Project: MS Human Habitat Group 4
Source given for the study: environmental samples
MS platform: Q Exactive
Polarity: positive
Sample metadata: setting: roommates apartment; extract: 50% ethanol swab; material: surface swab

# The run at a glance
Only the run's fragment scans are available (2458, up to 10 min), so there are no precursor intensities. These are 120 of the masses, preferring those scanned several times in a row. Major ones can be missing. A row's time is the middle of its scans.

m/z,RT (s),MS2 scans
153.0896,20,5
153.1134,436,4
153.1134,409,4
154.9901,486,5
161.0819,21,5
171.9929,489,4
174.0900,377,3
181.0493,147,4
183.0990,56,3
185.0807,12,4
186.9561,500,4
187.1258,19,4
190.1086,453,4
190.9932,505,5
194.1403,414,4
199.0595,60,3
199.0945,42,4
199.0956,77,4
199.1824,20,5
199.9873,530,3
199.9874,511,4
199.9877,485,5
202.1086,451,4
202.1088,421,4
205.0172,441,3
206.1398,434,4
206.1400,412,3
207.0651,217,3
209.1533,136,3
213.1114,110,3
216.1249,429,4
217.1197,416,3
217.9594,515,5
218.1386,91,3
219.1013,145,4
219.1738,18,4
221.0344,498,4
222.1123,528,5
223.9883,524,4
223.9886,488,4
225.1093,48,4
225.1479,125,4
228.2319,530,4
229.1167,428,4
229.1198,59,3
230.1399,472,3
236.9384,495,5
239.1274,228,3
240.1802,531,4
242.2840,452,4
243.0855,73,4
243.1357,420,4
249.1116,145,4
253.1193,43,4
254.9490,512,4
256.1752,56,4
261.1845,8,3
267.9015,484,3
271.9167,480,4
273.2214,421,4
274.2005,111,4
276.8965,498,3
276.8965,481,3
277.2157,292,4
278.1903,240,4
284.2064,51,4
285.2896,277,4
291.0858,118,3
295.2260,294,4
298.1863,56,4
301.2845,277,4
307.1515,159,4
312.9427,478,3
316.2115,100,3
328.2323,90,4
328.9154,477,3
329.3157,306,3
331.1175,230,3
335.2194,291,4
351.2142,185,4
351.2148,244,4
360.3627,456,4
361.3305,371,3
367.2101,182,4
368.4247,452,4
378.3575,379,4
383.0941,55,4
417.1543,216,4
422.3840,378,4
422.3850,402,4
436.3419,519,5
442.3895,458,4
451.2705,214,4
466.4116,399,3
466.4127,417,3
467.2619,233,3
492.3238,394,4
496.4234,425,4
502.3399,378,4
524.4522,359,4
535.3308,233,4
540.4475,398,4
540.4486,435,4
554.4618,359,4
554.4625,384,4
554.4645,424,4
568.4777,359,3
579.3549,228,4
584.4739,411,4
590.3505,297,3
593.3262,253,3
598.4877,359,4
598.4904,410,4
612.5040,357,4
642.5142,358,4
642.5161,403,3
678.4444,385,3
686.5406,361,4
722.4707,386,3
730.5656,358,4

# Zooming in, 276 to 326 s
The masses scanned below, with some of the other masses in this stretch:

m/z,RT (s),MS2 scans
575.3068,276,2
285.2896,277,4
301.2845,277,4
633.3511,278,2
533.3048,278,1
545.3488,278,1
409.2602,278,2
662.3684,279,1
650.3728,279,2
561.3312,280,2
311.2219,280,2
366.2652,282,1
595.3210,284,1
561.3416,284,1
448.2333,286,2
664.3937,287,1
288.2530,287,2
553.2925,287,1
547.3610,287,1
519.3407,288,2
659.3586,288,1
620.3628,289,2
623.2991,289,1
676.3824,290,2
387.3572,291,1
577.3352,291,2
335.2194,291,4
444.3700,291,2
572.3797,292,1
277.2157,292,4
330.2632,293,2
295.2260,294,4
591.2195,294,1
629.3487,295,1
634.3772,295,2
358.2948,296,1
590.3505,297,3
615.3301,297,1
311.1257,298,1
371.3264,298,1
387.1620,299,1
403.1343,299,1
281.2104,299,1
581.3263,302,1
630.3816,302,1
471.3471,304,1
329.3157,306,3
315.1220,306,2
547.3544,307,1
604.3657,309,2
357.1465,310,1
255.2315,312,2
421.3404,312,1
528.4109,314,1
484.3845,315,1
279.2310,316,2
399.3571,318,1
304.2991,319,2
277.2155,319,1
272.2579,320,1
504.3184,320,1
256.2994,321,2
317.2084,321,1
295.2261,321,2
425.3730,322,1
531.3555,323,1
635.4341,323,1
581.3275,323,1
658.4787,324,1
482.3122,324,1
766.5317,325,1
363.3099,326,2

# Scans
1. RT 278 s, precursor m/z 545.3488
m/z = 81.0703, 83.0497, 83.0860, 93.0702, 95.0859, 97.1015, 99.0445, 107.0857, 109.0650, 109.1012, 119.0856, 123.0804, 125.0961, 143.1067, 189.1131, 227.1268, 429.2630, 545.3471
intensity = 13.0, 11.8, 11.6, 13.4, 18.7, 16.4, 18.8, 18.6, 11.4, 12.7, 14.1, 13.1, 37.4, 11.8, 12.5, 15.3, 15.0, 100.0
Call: Fragments with one fitting formula: 143.1067 C8H15O2+, 125.0961 C8H13O+, 123.0804 C8H11O+, 119.0856 C9H11+, 109.1012 C8H13+, 109.0650 C7H9O+, 107.0857 C8H11+, 99.0445 C5H7O2+, 97.1015 C7H13+, 95.0859 C7H11+, 93.0702 C7H9+, 83.0860 C6H11+, 83.0497 C5H7O+, 81.0703 C6H9+. Formula candidates: C32H49O7+ 0.19. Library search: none. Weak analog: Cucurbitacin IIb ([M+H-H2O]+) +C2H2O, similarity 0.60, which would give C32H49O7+.

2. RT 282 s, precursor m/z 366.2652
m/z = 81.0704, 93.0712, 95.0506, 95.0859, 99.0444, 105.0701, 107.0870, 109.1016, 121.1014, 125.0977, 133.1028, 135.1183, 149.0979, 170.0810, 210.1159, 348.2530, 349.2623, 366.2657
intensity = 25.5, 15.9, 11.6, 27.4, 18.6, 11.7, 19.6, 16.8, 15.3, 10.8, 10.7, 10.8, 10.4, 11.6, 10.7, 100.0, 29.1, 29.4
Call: Fragments with one fitting formula: 121.1014 C9H13+, 109.1016 C8H13+, 105.0701 C8H9+, 99.0444 C5H7O2+, 95.0859 C7H11+, 81.0704 C6H9+. No formula scored well. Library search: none.

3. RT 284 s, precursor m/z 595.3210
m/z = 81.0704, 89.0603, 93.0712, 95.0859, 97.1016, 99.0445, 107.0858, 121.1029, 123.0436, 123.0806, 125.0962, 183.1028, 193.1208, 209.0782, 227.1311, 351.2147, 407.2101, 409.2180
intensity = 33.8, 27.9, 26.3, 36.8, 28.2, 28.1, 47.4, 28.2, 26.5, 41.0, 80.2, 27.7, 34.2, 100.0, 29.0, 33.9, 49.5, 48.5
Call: Fragments with one fitting formula: 125.0962 C8H13O+, 123.0806 C8H11O+, 107.0858 C8H11+, 99.0445 C5H7O2+, 97.1016 C7H13+, 95.0859 C7H11+, 89.0603 C4H9O2+, 81.0704 C6H9+. No formula scored well. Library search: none.

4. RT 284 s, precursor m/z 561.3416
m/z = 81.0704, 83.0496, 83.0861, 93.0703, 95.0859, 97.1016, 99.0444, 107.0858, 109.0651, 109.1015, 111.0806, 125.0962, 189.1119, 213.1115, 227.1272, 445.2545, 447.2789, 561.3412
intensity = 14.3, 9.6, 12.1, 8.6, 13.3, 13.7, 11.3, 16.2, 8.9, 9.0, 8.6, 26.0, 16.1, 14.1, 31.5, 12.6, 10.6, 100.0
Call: Formula candidates: C32H49O8+ 0.84. If C32H49O8+: fragment formulas: 227.1272 C12H19O4+, 213.1115 C11H17O4+, 189.1119 C9H17O4+, 125.0962 C8H13O+, 111.0806 C7H11O+, 109.1015 C8H13+, 109.0651 C7H9O+, 107.0858 C8H11+, 99.0444 C5H7O2+, 97.1016 C7H13+, 95.0859 C7H11+, 93.0703 C7H9+, 83.0861 C6H11+, 83.0496 C5H7O+, 81.0704 C6H9+. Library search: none.

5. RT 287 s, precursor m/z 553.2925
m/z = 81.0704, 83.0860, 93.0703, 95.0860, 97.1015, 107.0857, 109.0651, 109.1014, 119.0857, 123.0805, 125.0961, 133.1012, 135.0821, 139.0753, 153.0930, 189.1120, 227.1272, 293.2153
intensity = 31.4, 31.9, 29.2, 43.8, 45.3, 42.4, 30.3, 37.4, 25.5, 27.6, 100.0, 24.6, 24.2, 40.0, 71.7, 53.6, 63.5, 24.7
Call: Fragments with one fitting formula: 133.1012 C10H13+, 125.0961 C8H13O+, 123.0805 C8H11O+, 119.0857 C9H11+, 109.1014 C8H13+, 109.0651 C7H9O+, 107.0857 C8H11+, 97.1015 C7H13+, 95.0860 C7H11+, 93.0703 C7H9+, 83.0860 C6H11+, 81.0704 C6H9+. No formula scored well. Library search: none.

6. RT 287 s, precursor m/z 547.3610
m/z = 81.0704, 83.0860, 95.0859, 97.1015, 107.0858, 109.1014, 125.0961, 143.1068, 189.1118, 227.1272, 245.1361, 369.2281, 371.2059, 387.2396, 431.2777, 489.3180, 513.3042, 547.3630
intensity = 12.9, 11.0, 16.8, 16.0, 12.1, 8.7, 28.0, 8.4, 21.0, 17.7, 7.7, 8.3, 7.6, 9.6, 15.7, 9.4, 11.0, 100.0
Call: Fragments with one fitting formula: 143.1068 C8H15O2+, 125.0961 C8H13O+, 109.1014 C8H13+, 107.0858 C8H11+, 97.1015 C7H13+, 95.0859 C7H11+, 83.0860 C6H11+, 81.0704 C6H9+. Formula candidates: C32H51O7+ 0.41. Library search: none.

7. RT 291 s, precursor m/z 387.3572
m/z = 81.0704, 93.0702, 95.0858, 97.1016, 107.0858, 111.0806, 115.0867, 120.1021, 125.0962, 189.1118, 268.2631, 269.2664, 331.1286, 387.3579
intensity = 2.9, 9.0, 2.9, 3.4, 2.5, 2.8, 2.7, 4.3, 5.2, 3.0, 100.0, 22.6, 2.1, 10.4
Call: Ion C22H47N2O3+, likely [M]+ of C22H47N2O3; structure open. Likely class: Fatty Acyls.
Candidates for C22H47N2O3 [M]+, with the chance of each:
CCCCCCCCCCCCCC(=O)NCCC[N+](C)(C)CC(O)CO: 40%
other: 60%
Fragment ions:
93.0702 C7H9+
120.1021 C5H14NO2+
125.0962 C8H13O+
268.2631 C17H34NO+
387.3579 C22H47N2O3+ precursor

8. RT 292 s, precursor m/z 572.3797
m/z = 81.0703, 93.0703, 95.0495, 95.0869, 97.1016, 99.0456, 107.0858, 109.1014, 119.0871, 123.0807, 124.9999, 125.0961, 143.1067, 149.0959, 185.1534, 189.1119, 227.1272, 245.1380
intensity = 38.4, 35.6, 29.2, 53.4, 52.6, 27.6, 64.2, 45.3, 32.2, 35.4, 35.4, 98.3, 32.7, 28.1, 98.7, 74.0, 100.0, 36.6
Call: Ion formula probably C30H54NO9+. The call may need more than this one scan.
Fragment ions:
81.0703 C6H9+
93.0703 C7H9+
95.0495 C6H7O+
97.1016 C7H13+
107.0858 C8H11+
109.1014 C8H13+
123.0807 C8H11O+
125.0961 C8H13O+
143.1067 C8H15O2+
149.0959 C10H13O+
185.1534 C11H21O2+
189.1119 C9H17O4+
227.1272 C12H19O4+
245.1380 C12H21O5+

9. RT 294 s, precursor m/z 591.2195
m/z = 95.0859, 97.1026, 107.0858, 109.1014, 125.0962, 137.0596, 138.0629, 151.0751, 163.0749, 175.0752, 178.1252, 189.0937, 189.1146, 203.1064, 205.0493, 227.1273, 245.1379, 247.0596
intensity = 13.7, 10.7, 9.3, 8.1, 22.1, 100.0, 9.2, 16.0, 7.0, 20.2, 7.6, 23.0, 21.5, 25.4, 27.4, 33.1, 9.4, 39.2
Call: Fragments with one fitting formula: 125.0962 C8H13O+, 109.1014 C8H13+, 107.0858 C8H11+, 95.0859 C7H11+. No formula scored well. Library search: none.

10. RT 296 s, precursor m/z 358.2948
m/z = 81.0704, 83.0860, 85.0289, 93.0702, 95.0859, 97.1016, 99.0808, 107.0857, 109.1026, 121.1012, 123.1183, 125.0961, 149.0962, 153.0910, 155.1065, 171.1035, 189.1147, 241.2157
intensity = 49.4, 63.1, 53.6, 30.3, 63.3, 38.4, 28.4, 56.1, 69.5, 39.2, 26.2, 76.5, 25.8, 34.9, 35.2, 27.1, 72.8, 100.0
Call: Ion C20H40NO4+, likely [M+NH4]+ of C20H36O4; structure open.
Fragment ions:
81.0704 C6H9+
83.0860 C6H11+
85.0289 C4H5O2+
93.0702 C7H9+
95.0859 C7H11+
97.1016 C7H13+
99.0808 C6H11O+
107.0857 C8H11+
121.1012 C9H13+
125.0961 C8H13O+
149.0962 C10H13O+
153.0910 C9H13O2+
155.1065 C9H15O2+
241.2157 C15H29O2+

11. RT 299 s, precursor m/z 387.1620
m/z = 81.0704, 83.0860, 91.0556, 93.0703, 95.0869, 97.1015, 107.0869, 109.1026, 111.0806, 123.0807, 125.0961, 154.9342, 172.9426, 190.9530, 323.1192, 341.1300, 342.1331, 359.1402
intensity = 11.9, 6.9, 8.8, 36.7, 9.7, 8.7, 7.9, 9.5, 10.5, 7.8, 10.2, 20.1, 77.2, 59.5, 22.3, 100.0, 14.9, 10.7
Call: Fragments with one fitting formula: 125.0961 C8H13O+, 123.0807 C8H11O+, 111.0806 C7H11O+, 97.1015 C7H13+, 93.0703 C7H9+, 83.0860 C6H11+, 81.0704 C6H9+. No formula scored well. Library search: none.

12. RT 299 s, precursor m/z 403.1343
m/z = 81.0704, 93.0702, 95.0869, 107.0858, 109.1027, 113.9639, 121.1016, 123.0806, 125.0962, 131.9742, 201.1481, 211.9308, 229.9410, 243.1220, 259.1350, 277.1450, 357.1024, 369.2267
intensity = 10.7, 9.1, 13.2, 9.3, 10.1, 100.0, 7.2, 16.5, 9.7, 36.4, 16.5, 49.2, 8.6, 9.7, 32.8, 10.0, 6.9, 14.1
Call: Fragments with one fitting formula: 125.0962 C8H13O+, 123.0806 C8H11O+, 121.1016 C9H13+, 107.0858 C8H11+, 93.0702 C7H9+, 81.0704 C6H9+. No formula scored well. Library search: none.

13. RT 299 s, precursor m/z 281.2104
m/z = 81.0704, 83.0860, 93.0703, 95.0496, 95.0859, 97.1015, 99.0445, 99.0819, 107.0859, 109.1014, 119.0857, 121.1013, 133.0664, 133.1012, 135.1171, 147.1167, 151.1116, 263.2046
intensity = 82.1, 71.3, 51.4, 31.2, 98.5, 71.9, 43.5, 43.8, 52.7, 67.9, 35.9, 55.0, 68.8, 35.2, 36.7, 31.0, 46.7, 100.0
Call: Fragments with one fitting formula: 147.1167 C11H15+, 135.1171 C10H15+, 133.1012 C10H13+, 121.1013 C9H13+, 119.0857 C9H11+, 109.1014 C8H13+, 107.0859 C8H11+, 99.0445 C5H7O2+, 97.1015 C7H13+, 95.0859 C7H11+, 95.0496 C6H7O+, 93.0703 C7H9+, 83.0860 C6H11+, 81.0704 C6H9+. No formula scored well. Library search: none.

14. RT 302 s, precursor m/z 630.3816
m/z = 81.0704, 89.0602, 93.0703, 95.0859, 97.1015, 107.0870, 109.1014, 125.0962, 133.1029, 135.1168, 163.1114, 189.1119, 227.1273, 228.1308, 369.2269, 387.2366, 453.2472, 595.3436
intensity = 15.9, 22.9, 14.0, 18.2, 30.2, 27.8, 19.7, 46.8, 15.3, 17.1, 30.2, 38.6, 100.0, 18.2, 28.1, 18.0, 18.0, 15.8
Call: Ion C32H56NO11+, likely [M+NH4]+ of C32H52O11; structure open.
Fragment ions:
81.0704 C6H9+
89.0602 C4H9O2+
93.0703 C7H9+
95.0859 C7H11+
97.1015 C7H13+
109.1014 C8H13+
125.0962 C8H13O+
135.1168 C10H15+
163.1114 C11H15O+
189.1119 C9H17O4+
227.1273 C12H19O4+
369.2269 C20H33O6+
387.2366 C20H35O7+
453.2472 C24H37O8+

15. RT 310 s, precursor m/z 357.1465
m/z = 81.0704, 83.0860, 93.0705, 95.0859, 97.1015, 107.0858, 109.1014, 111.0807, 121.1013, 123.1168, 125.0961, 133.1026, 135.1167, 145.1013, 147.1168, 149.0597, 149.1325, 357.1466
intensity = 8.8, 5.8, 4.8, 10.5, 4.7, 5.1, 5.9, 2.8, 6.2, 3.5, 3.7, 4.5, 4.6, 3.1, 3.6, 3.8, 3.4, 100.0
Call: Fragments with one fitting formula: 149.1325 C11H17+, 147.1168 C11H15+, 145.1013 C11H13+, 135.1167 C10H15+, 125.0961 C8H13O+, 123.1168 C9H15+, 121.1013 C9H13+, 111.0807 C7H11O+, 109.1014 C8H13+, 107.0858 C8H11+, 97.1015 C7H13+, 95.0859 C7H11+, 93.0705 C7H9+, 83.0860 C6H11+, 81.0704 C6H9+. No formula scored well. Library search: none.

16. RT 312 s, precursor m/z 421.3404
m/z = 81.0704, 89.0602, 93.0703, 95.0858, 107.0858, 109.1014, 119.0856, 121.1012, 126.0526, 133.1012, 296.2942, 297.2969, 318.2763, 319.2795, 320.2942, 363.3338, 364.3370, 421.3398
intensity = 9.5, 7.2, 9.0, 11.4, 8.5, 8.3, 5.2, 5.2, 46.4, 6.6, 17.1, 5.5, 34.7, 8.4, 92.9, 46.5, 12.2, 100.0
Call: [M+Na]+ of C23H46N2O3; a weak lead is pendecamaine, CCCCCCCCCCCCCCCC(=O)NCCC[N+](C)(C)CC(=O)[O-] or something close to it.
Fragment ions:
81.0704 C6H9+
93.0703 C7H9+
95.0858 C7H11+
107.0858 C8H11+
109.1014 C8H13+
119.0856 C9H11+
121.1012 C9H13+
126.0526 C4H9NNaO2+
133.1012 C10H13+
296.2942 C19H38NO+
318.2763 C19H37NNaO+
320.2942 C21H38NO+
363.3338 C21H44N2NaO+ loss of C2H2O2
421.3398 C23H46N2NaO3+ precursor

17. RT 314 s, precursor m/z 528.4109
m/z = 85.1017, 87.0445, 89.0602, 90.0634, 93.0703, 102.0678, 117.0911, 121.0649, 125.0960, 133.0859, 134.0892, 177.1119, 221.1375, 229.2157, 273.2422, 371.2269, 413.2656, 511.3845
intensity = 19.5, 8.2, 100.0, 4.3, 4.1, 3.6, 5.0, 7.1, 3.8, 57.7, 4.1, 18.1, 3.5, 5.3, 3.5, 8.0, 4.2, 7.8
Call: Ion C26H58NO9+, likely [M+NH4]+ of C26H54O9; structure open. Likely class: Organooxygen compounds.
Candidates for C26H54O9 [M+NH4]+, with the chance of each:
CCCCCCCCCCOCCOCCOCCOCCOCCOCCOCCOCCO: 46%
CC(C)CCCCCCCOCCOCCOCCOCCOCCOCCOCCOCCO: 5%
other: 49%
Fragment ions:
85.1017 C6H13+
87.0445 C4H7O2+
89.0602 C4H9O2+
93.0703 C7H9+
117.0911 C6H13O2+
121.0649 C8H9O+
133.0859 C6H13O3+
177.1119 C8H17O4+
229.2157 C14H29O2+
371.2269 C16H35O9+
511.3845 C26H55O9+ loss of NH3

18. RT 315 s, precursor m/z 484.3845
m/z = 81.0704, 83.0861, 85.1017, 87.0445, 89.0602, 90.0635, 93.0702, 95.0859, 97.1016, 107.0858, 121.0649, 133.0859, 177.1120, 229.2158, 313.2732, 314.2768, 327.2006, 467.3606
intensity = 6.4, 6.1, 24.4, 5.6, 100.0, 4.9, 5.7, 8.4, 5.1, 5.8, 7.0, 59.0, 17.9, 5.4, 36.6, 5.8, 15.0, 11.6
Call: Ion C24H54NO8+, likely [M+NH4]+ of C24H50O8; structure open. Likely class: Organooxygen compounds.
Candidates for C24H50O8 [M+NH4]+, with the chance of each:
CCCCCCCCCCOCCOCCOCCOCCOCCOCCOCCO: 50%
other: 50%
Fragment ions:
81.0704 C6H9+
83.0861 C6H11+
85.1017 C6H13+
87.0445 C4H7O2+
89.0602 C4H9O2+
93.0702 C7H9+
95.0859 C7H11+
97.1016 C7H13+
107.0858 C8H11+
121.0649 C8H9O+
133.0859 C6H13O3+
177.1120 C8H17O4+
229.2158 C14H29O2+
327.2006 C14H31O8+

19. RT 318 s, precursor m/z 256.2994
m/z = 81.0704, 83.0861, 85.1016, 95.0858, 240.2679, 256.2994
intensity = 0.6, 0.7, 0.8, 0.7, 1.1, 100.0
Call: Ion formula C17H38N+; adduct and structure open.
Fragment ions:
83.0861 C6H11+
85.1016 C6H13+
240.2679 C16H34N+ loss of CH4
256.2994 C17H38N+ precursor

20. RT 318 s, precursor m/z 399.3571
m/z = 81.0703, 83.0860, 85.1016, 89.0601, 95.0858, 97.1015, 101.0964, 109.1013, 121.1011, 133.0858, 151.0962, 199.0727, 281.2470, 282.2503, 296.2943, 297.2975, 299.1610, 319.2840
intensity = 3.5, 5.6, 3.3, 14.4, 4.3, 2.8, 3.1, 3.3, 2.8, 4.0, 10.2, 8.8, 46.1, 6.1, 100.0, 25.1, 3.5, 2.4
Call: Likely pendecamaine, CCCCCCCCCCCCCCCC(=O)NCCC[N+](C)(C)CC(=O)[O-] or a close isomer (C23H46N2O3, [M+H]+). Likely class: Carboxylic acids and derivatives.
Fragment ions:
83.0860 C6H11+
95.0858 C7H11+
281.2470 C18H33O2+
296.2943 C19H38NO+

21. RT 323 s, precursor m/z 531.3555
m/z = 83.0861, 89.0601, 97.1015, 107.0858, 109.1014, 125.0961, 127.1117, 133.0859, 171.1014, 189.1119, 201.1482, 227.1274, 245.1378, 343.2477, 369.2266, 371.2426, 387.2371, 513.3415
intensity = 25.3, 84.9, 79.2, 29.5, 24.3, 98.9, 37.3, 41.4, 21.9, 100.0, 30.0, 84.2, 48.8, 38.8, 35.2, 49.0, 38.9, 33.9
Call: Fragments with one fitting formula: 133.0859 C6H13O3+, 127.1117 C8H15O+, 125.0961 C8H13O+, 109.1014 C8H13+, 107.0858 C8H11+, 97.1015 C7H13+, 89.0601 C4H9O2+, 83.0861 C6H11+. Formula candidates: C27H52N2O6P+ 0.10. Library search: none.

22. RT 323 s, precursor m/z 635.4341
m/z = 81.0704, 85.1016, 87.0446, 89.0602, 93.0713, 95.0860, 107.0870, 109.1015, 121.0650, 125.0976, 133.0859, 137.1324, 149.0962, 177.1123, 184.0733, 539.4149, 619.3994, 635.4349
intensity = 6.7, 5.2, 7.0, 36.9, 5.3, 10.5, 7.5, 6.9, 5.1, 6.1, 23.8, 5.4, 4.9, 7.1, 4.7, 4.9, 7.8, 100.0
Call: Fragments with one fitting formula: 149.0962 C10H13O+, 137.1324 C10H17+, 133.0859 C6H13O3+, 121.0650 C8H9O+, 109.1015 C8H13+, 95.0860 C7H11+, 89.0602 C4H9O2+, 87.0446 C4H7O2+, 85.1016 C6H13+, 81.0704 C6H9+. No formula scored well. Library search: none.

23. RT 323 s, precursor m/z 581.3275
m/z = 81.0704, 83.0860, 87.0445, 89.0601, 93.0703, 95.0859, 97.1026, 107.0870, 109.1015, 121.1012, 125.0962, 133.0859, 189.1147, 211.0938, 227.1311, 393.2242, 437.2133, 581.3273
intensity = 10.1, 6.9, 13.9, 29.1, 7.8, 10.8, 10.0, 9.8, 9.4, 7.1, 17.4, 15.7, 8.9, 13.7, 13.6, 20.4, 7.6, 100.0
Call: Ion formula probably C29H50NaO10+.
Fragment ions:
81.0704 C6H9+
83.0860 C6H11+
87.0445 C4H7O2+
89.0601 C4H9O2+
93.0703 C7H9+
95.0859 C7H11+
109.1015 C8H13+
121.1012 C9H13+
125.0962 C8H13O+
133.0859 C6H13O3+
211.0938 C9H16NaO4+
393.2242 C20H34NaO6+
437.2133 C21H34NaO8+
581.3273 C29H50NaO10+ precursor

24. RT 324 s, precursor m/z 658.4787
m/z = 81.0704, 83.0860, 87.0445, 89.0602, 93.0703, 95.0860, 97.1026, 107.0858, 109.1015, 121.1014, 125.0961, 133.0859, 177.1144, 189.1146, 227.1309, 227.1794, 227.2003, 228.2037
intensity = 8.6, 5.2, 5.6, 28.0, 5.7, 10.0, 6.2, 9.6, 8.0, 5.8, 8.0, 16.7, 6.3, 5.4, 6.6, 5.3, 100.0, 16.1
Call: Fragments with one fitting formula: 133.0859 C6H13O3+, 125.0961 C8H13O+, 121.1014 C9H13+, 109.1015 C8H13+, 107.0858 C8H11+, 95.0860 C7H11+, 93.0703 C7H9+, 89.0602 C4H9O2+, 87.0445 C4H7O2+, 83.0860 C6H11+, 81.0704 C6H9+. No formula scored well. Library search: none.

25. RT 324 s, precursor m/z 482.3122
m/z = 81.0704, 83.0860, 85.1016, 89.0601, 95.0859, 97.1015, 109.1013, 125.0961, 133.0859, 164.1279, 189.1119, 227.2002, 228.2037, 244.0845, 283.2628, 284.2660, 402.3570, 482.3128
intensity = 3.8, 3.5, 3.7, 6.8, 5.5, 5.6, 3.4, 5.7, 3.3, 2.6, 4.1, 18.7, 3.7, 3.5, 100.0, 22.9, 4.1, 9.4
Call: Fragments with one fitting formula: 125.0961 C8H13O+, 97.1015 C7H13+, 95.0859 C7H11+, 89.0601 C4H9O2+. No formula scored well. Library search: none.

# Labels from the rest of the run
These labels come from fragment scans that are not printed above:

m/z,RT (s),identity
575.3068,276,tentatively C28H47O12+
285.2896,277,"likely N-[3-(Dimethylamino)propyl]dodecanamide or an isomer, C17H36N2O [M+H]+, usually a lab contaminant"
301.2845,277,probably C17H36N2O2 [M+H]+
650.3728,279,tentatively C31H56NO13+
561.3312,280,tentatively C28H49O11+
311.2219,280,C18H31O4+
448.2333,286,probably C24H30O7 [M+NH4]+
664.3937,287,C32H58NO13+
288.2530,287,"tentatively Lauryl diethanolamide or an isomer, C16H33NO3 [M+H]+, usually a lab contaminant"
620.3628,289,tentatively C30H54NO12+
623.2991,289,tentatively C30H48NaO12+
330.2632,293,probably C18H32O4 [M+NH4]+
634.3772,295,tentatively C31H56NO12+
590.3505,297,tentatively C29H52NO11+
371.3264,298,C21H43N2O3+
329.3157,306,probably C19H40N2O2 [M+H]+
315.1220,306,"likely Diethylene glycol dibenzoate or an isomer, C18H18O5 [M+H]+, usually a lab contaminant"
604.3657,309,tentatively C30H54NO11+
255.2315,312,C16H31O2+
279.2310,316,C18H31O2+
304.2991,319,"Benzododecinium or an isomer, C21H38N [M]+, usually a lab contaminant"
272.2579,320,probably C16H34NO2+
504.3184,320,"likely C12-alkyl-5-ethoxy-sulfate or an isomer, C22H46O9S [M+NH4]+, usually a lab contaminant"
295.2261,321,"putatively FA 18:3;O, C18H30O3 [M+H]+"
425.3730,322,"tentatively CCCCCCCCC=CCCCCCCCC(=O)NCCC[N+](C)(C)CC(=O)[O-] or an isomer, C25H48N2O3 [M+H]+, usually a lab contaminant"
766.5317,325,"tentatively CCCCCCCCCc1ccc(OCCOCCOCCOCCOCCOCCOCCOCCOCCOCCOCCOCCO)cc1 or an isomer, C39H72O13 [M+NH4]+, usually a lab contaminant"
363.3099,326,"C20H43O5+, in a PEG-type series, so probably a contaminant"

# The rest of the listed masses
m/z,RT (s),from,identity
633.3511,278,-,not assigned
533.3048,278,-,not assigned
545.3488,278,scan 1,not assigned
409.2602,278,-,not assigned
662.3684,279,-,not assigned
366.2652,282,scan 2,not assigned
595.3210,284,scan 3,not assigned
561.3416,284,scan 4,not assigned
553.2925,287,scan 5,not assigned
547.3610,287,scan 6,not assigned
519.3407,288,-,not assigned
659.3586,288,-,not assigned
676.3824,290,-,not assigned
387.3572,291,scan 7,probably C22H47N2O3 [M]+
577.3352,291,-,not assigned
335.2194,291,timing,probably [M+Na]+ of the molecule that gives 330.2632 (C18H32O4)
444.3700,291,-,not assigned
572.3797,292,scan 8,tentatively C30H54NO9+
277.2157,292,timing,probably [M+H-2H2O]+ of the molecule that gives 330.2632 (C18H32O4)
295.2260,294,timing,probably [M+H-H2O]+ of the molecule that gives 330.2632 (C18H32O4)
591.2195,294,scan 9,not assigned
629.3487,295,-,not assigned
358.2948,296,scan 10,probably C20H36O4 [M+NH4]+
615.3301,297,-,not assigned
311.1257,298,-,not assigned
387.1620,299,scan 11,not assigned
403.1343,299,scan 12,not assigned
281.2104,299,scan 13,not assigned
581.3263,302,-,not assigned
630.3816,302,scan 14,probably C32H52O11 [M+NH4]+
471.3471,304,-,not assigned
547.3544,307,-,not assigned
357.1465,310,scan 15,not assigned
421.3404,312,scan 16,"tentatively pendecamaine or an isomer, C23H46N2O3 [M+Na]+, usually a lab contaminant"
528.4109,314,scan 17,probably C26H54O9 [M+NH4]+
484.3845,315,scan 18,probably C24H50O8 [M+NH4]+
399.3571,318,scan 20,"likely pendecamaine or an isomer, C23H46N2O3 [M+H]+, usually a lab contaminant"
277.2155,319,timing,probably [M+H-H2O]+ of the molecule that gives 295.2261 (putatively FA 18:3;O)
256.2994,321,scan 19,C17H38N+
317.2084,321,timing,probably [M+Na]+ of the molecule that gives 295.2261 (putatively FA 18:3;O)
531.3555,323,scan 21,not assigned
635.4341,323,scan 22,not assigned
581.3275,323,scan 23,tentatively C29H50NaO10+
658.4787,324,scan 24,not assigned
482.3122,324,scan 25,not assigned

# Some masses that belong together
- At 293 s, 4 masses probably come from one molecule, C18H32O4: 330.2632 [M+NH4]+, 335.2194 [M+Na]+, 295.2260 [M+H-H2O]+ and 277.2157 [M+H-2H2O]+.
- At 321 s, 3 masses probably come from one molecule, putatively FA 18:3;O (C18H30O3): 295.2261 [M+H]+, 317.2084 [M+Na]+ and 277.2155 [M+H-H2O]+.